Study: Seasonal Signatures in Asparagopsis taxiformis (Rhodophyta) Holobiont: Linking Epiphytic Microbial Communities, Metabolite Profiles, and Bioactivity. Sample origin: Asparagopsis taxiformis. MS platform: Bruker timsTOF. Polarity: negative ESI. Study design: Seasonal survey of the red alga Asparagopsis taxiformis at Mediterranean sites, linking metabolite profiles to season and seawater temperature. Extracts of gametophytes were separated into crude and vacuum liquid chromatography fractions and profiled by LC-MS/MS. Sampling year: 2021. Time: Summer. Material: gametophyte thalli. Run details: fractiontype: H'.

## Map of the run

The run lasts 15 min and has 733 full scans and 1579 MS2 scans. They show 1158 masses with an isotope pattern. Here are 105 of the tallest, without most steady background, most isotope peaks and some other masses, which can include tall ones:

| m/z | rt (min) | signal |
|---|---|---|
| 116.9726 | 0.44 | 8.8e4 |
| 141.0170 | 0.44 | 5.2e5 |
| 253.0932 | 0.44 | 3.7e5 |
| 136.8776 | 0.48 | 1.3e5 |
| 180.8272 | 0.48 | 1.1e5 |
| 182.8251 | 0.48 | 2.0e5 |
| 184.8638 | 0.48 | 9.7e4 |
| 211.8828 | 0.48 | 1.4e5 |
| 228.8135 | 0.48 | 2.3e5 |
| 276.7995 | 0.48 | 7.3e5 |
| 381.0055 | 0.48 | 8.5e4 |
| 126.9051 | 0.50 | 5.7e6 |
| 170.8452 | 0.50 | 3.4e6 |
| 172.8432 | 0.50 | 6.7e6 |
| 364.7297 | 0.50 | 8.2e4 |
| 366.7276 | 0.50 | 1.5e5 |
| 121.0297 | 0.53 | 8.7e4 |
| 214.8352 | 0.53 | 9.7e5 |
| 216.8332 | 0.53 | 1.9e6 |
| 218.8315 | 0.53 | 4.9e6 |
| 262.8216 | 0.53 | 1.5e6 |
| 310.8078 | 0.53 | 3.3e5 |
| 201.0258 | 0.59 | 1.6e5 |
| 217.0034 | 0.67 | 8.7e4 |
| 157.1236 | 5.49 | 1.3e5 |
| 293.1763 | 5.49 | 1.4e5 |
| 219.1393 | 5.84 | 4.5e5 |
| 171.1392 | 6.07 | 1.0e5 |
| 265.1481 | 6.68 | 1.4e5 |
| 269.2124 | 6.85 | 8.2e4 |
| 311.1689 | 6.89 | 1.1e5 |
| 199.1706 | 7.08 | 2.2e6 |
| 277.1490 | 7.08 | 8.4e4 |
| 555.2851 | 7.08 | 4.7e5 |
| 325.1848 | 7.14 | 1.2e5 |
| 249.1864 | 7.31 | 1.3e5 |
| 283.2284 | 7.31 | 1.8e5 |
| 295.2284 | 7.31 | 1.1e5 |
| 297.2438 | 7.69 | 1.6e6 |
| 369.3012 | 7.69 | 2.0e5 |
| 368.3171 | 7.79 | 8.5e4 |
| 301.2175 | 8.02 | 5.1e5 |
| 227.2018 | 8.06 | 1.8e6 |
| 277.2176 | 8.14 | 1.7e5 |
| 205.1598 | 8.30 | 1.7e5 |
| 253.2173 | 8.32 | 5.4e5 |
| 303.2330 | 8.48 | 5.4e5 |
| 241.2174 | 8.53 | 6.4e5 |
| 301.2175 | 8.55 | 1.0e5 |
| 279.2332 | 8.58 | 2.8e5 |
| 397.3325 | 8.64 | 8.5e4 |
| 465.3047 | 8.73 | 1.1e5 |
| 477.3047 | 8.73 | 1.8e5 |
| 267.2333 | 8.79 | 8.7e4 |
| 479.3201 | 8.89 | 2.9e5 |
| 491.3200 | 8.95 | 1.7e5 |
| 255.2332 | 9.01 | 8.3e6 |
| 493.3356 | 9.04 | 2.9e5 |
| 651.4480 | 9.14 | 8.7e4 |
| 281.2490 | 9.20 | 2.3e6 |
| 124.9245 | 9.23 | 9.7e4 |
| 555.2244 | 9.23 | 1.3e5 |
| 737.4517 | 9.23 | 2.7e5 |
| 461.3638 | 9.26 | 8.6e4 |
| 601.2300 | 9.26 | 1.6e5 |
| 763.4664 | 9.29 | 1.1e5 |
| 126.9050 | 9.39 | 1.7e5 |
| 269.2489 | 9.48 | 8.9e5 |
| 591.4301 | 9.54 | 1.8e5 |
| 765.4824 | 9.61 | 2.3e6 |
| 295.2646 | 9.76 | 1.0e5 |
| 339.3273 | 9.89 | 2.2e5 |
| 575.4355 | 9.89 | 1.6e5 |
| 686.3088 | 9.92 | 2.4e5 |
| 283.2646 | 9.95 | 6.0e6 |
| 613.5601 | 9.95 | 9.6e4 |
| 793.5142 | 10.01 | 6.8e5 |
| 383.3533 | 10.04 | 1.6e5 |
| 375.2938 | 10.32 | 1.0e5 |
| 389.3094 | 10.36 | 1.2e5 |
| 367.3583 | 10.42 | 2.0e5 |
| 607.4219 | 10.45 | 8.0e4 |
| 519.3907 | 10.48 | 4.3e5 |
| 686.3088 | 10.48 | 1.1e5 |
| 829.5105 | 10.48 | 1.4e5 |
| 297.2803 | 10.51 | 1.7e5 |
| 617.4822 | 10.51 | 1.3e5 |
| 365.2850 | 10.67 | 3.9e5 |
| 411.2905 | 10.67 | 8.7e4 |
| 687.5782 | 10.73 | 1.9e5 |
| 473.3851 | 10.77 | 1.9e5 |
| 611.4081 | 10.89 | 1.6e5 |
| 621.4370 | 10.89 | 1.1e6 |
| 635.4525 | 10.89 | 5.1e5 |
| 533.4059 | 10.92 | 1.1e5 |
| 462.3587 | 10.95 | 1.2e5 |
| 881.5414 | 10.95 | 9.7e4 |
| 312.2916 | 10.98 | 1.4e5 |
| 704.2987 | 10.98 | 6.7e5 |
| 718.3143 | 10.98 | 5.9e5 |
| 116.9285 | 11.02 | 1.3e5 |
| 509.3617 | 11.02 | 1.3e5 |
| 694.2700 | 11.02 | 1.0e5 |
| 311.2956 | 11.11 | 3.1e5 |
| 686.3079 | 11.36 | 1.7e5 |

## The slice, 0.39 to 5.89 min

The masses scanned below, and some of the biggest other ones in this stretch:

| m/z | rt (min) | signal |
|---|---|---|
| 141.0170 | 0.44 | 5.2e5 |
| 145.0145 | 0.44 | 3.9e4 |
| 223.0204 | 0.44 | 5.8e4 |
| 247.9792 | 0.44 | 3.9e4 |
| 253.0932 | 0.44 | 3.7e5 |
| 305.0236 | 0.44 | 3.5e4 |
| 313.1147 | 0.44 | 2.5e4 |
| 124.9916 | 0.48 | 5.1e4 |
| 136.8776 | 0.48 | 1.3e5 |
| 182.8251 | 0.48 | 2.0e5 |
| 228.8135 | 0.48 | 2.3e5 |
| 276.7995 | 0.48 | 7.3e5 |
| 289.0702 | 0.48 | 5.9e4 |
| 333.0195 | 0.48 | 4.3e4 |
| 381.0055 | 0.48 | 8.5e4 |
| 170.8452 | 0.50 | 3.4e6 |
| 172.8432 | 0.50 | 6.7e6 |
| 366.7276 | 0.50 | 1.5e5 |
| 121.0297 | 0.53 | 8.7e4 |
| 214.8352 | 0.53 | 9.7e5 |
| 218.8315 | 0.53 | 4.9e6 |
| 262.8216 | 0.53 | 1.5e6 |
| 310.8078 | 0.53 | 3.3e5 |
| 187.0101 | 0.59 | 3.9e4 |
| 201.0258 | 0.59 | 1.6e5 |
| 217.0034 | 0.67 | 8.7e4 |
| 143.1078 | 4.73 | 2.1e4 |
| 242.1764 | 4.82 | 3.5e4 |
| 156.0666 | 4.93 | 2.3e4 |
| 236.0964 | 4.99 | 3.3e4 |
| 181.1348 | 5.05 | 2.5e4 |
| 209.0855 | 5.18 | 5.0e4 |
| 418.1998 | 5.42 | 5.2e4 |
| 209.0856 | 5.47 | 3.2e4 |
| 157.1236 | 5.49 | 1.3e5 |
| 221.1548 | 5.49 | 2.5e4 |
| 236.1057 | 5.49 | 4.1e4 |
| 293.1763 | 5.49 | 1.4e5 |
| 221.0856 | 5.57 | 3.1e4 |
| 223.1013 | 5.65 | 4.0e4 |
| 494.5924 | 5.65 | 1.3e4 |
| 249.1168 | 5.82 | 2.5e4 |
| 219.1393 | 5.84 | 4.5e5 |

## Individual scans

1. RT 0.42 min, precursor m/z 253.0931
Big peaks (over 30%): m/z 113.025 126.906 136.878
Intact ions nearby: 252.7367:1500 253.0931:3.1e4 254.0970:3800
Best ion formula, uncertain: C9H17O8-. Much of the strong signal is not assigned to this ion.

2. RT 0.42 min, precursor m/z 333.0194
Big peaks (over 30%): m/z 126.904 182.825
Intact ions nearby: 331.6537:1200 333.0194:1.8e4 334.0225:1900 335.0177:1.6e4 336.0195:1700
Best ion formula, uncertain: C9H18BrO8-. Confidence 0.55.

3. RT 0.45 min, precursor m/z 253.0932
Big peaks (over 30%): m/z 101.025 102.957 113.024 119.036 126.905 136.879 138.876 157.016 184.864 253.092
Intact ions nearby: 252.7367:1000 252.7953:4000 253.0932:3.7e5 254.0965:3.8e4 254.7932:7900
Ion formula C9H17O8-; adduct and structure open. This scan alone may not settle the call. Much of the strong signal is not assigned to this ion.

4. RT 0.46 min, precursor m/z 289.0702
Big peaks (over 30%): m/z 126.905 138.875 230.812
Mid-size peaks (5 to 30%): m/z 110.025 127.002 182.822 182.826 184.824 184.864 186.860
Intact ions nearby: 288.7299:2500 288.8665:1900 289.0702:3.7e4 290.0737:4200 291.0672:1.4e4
Ion formula C9H18ClO8-; adduct and structure open. Another ion of the same compound would help confirm this. Much of the strong signal is not assigned to this ion.

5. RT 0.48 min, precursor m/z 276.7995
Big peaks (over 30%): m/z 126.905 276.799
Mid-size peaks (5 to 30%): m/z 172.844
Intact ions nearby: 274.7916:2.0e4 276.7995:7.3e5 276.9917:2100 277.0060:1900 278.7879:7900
Likely inorganic or metal-containing ion. This scan alone may not settle the call. Confidence 0.78.

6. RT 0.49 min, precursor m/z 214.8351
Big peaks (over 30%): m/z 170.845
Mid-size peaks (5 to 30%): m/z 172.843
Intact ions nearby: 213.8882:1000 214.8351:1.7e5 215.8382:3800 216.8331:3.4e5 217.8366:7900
Likely Dibromoacetic acid, O=C(O)C(Br)Br (C2H2Br2O2, [M-H]-). Confidence 0.81. Class: Carboxylic acids and derivatives.
Possible structures for C2H2Br2O2 [M-H]- (probability): Dibromoacetic acid, O=C(O)C(Br)Br, p=0.81; something else, p=0.19
Peak formulas, by exact mass: m/z 170.845 CHBr2- (CO2 lost)

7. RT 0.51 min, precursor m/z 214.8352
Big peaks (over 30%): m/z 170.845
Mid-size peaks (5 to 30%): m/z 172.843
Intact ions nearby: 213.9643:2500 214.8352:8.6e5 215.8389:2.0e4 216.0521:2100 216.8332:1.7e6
Likely Dibromoacetic acid, O=C(O)C(Br)Br (C2H2Br2O2, [M-H]-). Confidence 0.81. Class: Carboxylic acids and derivatives.
Possible structures for C2H2Br2O2 [M-H]- (probability): Dibromoacetic acid, O=C(O)C(Br)Br, p=0.81; something else, p=0.19
Peak formulas, by exact mass: m/z 170.845 CHBr2- (CO2 lost)

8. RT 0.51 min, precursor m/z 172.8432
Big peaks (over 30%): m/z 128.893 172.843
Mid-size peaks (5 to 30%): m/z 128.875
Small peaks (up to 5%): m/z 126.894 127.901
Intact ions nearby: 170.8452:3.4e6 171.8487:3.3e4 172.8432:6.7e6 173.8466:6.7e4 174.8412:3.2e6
Likely inorganic or metal-containing ion. Confidence 0.80.

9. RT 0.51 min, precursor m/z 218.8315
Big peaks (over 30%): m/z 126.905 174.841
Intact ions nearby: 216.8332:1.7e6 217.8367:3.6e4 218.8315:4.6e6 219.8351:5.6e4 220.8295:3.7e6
Likely inorganic or metal-containing ion. Confidence 0.80.

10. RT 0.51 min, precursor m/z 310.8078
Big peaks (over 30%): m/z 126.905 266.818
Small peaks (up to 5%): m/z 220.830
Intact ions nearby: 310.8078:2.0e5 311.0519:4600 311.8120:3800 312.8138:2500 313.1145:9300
Likely inorganic or metal-containing ion. Confidence 0.80.

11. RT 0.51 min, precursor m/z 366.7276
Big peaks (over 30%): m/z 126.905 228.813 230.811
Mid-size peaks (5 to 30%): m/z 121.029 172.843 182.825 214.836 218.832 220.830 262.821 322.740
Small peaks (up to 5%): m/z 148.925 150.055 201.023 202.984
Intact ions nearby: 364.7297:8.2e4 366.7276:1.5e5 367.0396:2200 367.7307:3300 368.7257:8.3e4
Likely inorganic or metal-containing ion. Confidence 0.80.

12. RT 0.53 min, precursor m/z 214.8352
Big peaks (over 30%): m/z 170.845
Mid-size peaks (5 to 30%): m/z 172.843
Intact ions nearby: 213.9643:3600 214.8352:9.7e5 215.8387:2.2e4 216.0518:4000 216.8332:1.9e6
Likely Dibromoacetic acid, O=C(O)C(Br)Br (C2H2Br2O2, [M-H]-). Confidence 0.81. Class: Carboxylic acids and derivatives.
Possible structures for C2H2Br2O2 [M-H]- (probability): Dibromoacetic acid, O=C(O)C(Br)Br, p=0.81; something else, p=0.19
Peak formulas, by exact mass: m/z 170.845 CHBr2- (CO2 lost)

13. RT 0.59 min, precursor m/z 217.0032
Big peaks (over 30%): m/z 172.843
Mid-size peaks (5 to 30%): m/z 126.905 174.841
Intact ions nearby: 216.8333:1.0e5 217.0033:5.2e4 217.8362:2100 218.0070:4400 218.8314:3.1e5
Likely inorganic or metal-containing ion. Confidence 0.80. The spectrum may be mixed.

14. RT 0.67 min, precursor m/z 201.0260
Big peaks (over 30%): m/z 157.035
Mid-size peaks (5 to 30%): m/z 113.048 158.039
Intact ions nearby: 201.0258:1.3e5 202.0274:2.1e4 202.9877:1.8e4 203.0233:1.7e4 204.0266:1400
Best ion formula, uncertain: C5H5N4O5-. This scan alone may not settle the call.

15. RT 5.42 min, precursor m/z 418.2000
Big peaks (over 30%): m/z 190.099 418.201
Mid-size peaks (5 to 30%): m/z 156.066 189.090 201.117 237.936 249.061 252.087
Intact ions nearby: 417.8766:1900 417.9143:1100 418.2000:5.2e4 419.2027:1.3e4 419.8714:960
C22H24N7O2-; most likely C22H25N7O2 as [M-H]-. No structure assigned. This scan alone may not settle the call. Confidence 0.71.
Possible structures for C22H25N7O2 [M-H]- (probability): Cn1cc(-c2[nH]c3cc(NC(=O)C(N)C4CCCCC4)cc4c3c2C=NNC4=O)cn1, p=0.28; Cc1n[nH]c(C)c1Cc1c(C(=O)N2CCC(c3ccnc4ccnn34)CC2)noc1C, p=0.04; something else, p=0.68
Peak formulas, by exact mass: m/z 418.201 C22H24N7O2- (precursor); m/z 201.117 C13H15NO-•; m/z 190.099 C10H12N3O-; m/z 189.090 C8H9N6-

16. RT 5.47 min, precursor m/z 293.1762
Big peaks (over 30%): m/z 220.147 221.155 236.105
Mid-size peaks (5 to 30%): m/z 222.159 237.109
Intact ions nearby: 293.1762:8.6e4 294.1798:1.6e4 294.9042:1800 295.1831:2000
Ion formula C17H25O4-; adduct and structure open. Confidence 1.00.
Peak formulas, by exact mass: m/z 236.105 C13H16O4-•; m/z 221.155 C14H21O2- (C3H4O2 lost); m/z 220.147 C14H20O2-•

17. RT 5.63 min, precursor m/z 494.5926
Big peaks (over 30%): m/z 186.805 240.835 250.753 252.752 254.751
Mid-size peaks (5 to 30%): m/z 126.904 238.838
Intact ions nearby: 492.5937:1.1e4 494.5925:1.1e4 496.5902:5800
Likely inorganic or metal-containing ion. Confidence 0.80.

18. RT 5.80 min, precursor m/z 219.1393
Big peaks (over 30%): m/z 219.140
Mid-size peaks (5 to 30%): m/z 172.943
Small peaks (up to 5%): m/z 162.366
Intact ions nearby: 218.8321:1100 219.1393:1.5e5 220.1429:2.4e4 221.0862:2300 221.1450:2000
Ion formula C14H19O2-; adduct and structure open. This scan alone may not settle the call.

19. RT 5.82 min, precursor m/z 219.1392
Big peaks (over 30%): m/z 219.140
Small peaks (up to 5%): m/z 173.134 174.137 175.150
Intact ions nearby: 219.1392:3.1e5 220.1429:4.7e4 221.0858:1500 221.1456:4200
Ion formula C14H19O2-; adduct and structure open. This scan alone may not settle the call.

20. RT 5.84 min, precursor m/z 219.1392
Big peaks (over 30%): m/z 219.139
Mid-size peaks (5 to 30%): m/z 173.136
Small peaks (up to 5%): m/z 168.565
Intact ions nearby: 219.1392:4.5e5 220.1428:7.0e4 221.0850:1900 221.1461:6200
Ion formula C14H19O2-; adduct and structure open. This scan alone may not settle the call.

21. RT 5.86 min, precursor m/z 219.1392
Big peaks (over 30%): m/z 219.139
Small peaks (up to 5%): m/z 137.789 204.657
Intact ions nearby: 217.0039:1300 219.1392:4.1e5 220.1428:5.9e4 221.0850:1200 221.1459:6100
Ion formula C14H19O2-; adduct and structure open. This scan alone may not settle the call.

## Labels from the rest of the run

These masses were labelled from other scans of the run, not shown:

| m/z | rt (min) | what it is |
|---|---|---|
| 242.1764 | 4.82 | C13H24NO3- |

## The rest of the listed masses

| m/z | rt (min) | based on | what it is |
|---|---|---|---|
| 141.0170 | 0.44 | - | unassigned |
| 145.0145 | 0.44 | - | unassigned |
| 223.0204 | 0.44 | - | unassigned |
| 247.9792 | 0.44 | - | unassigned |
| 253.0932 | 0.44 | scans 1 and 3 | tentatively C9H17O8- (the spectrum may be mixed) |
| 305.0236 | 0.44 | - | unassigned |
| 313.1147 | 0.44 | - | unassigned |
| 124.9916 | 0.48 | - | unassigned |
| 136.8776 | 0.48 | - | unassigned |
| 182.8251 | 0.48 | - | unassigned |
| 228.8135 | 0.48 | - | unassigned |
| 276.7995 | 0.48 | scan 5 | probably an inorganic or metal-containing ion |
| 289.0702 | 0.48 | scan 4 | probably C9H18ClO8- (the spectrum may be mixed) |
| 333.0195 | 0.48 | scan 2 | tentatively C9H18BrO8- |
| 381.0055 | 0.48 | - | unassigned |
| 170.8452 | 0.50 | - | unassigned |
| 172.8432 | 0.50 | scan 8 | probably an inorganic or metal-containing ion |
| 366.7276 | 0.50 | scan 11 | probably an inorganic or metal-containing ion |
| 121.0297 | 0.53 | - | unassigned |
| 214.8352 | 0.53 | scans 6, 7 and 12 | likely Dibromoacetic acid, C2H2Br2O2 [M-H]- |
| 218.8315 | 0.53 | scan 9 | probably an inorganic or metal-containing ion |
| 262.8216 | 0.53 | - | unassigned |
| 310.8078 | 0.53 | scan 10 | probably an inorganic or metal-containing ion |
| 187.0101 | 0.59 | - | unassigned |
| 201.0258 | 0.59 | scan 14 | tentatively C5H5N4O5- |
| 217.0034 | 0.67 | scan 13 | probably an inorganic or metal-containing ion |
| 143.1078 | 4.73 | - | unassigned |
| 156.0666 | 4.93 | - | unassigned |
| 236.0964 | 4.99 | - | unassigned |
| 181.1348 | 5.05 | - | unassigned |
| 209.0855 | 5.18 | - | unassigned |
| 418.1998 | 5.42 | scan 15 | probably C22H25N7O2 [M-H]- |
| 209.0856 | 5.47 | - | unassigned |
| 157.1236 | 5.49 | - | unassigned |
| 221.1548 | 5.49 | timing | probably an in-source fragment of the molecule that gives 293.1763 (C17H25O4-) |
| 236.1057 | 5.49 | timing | probably an in-source fragment of the molecule that gives 293.1763 (C17H25O4-) |
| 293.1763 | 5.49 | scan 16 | C17H25O4- |
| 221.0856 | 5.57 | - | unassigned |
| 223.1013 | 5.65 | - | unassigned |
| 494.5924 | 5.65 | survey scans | probably an isotope peak of 492.5944 |
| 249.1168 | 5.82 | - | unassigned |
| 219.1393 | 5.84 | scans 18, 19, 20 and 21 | probably C14H19O2- |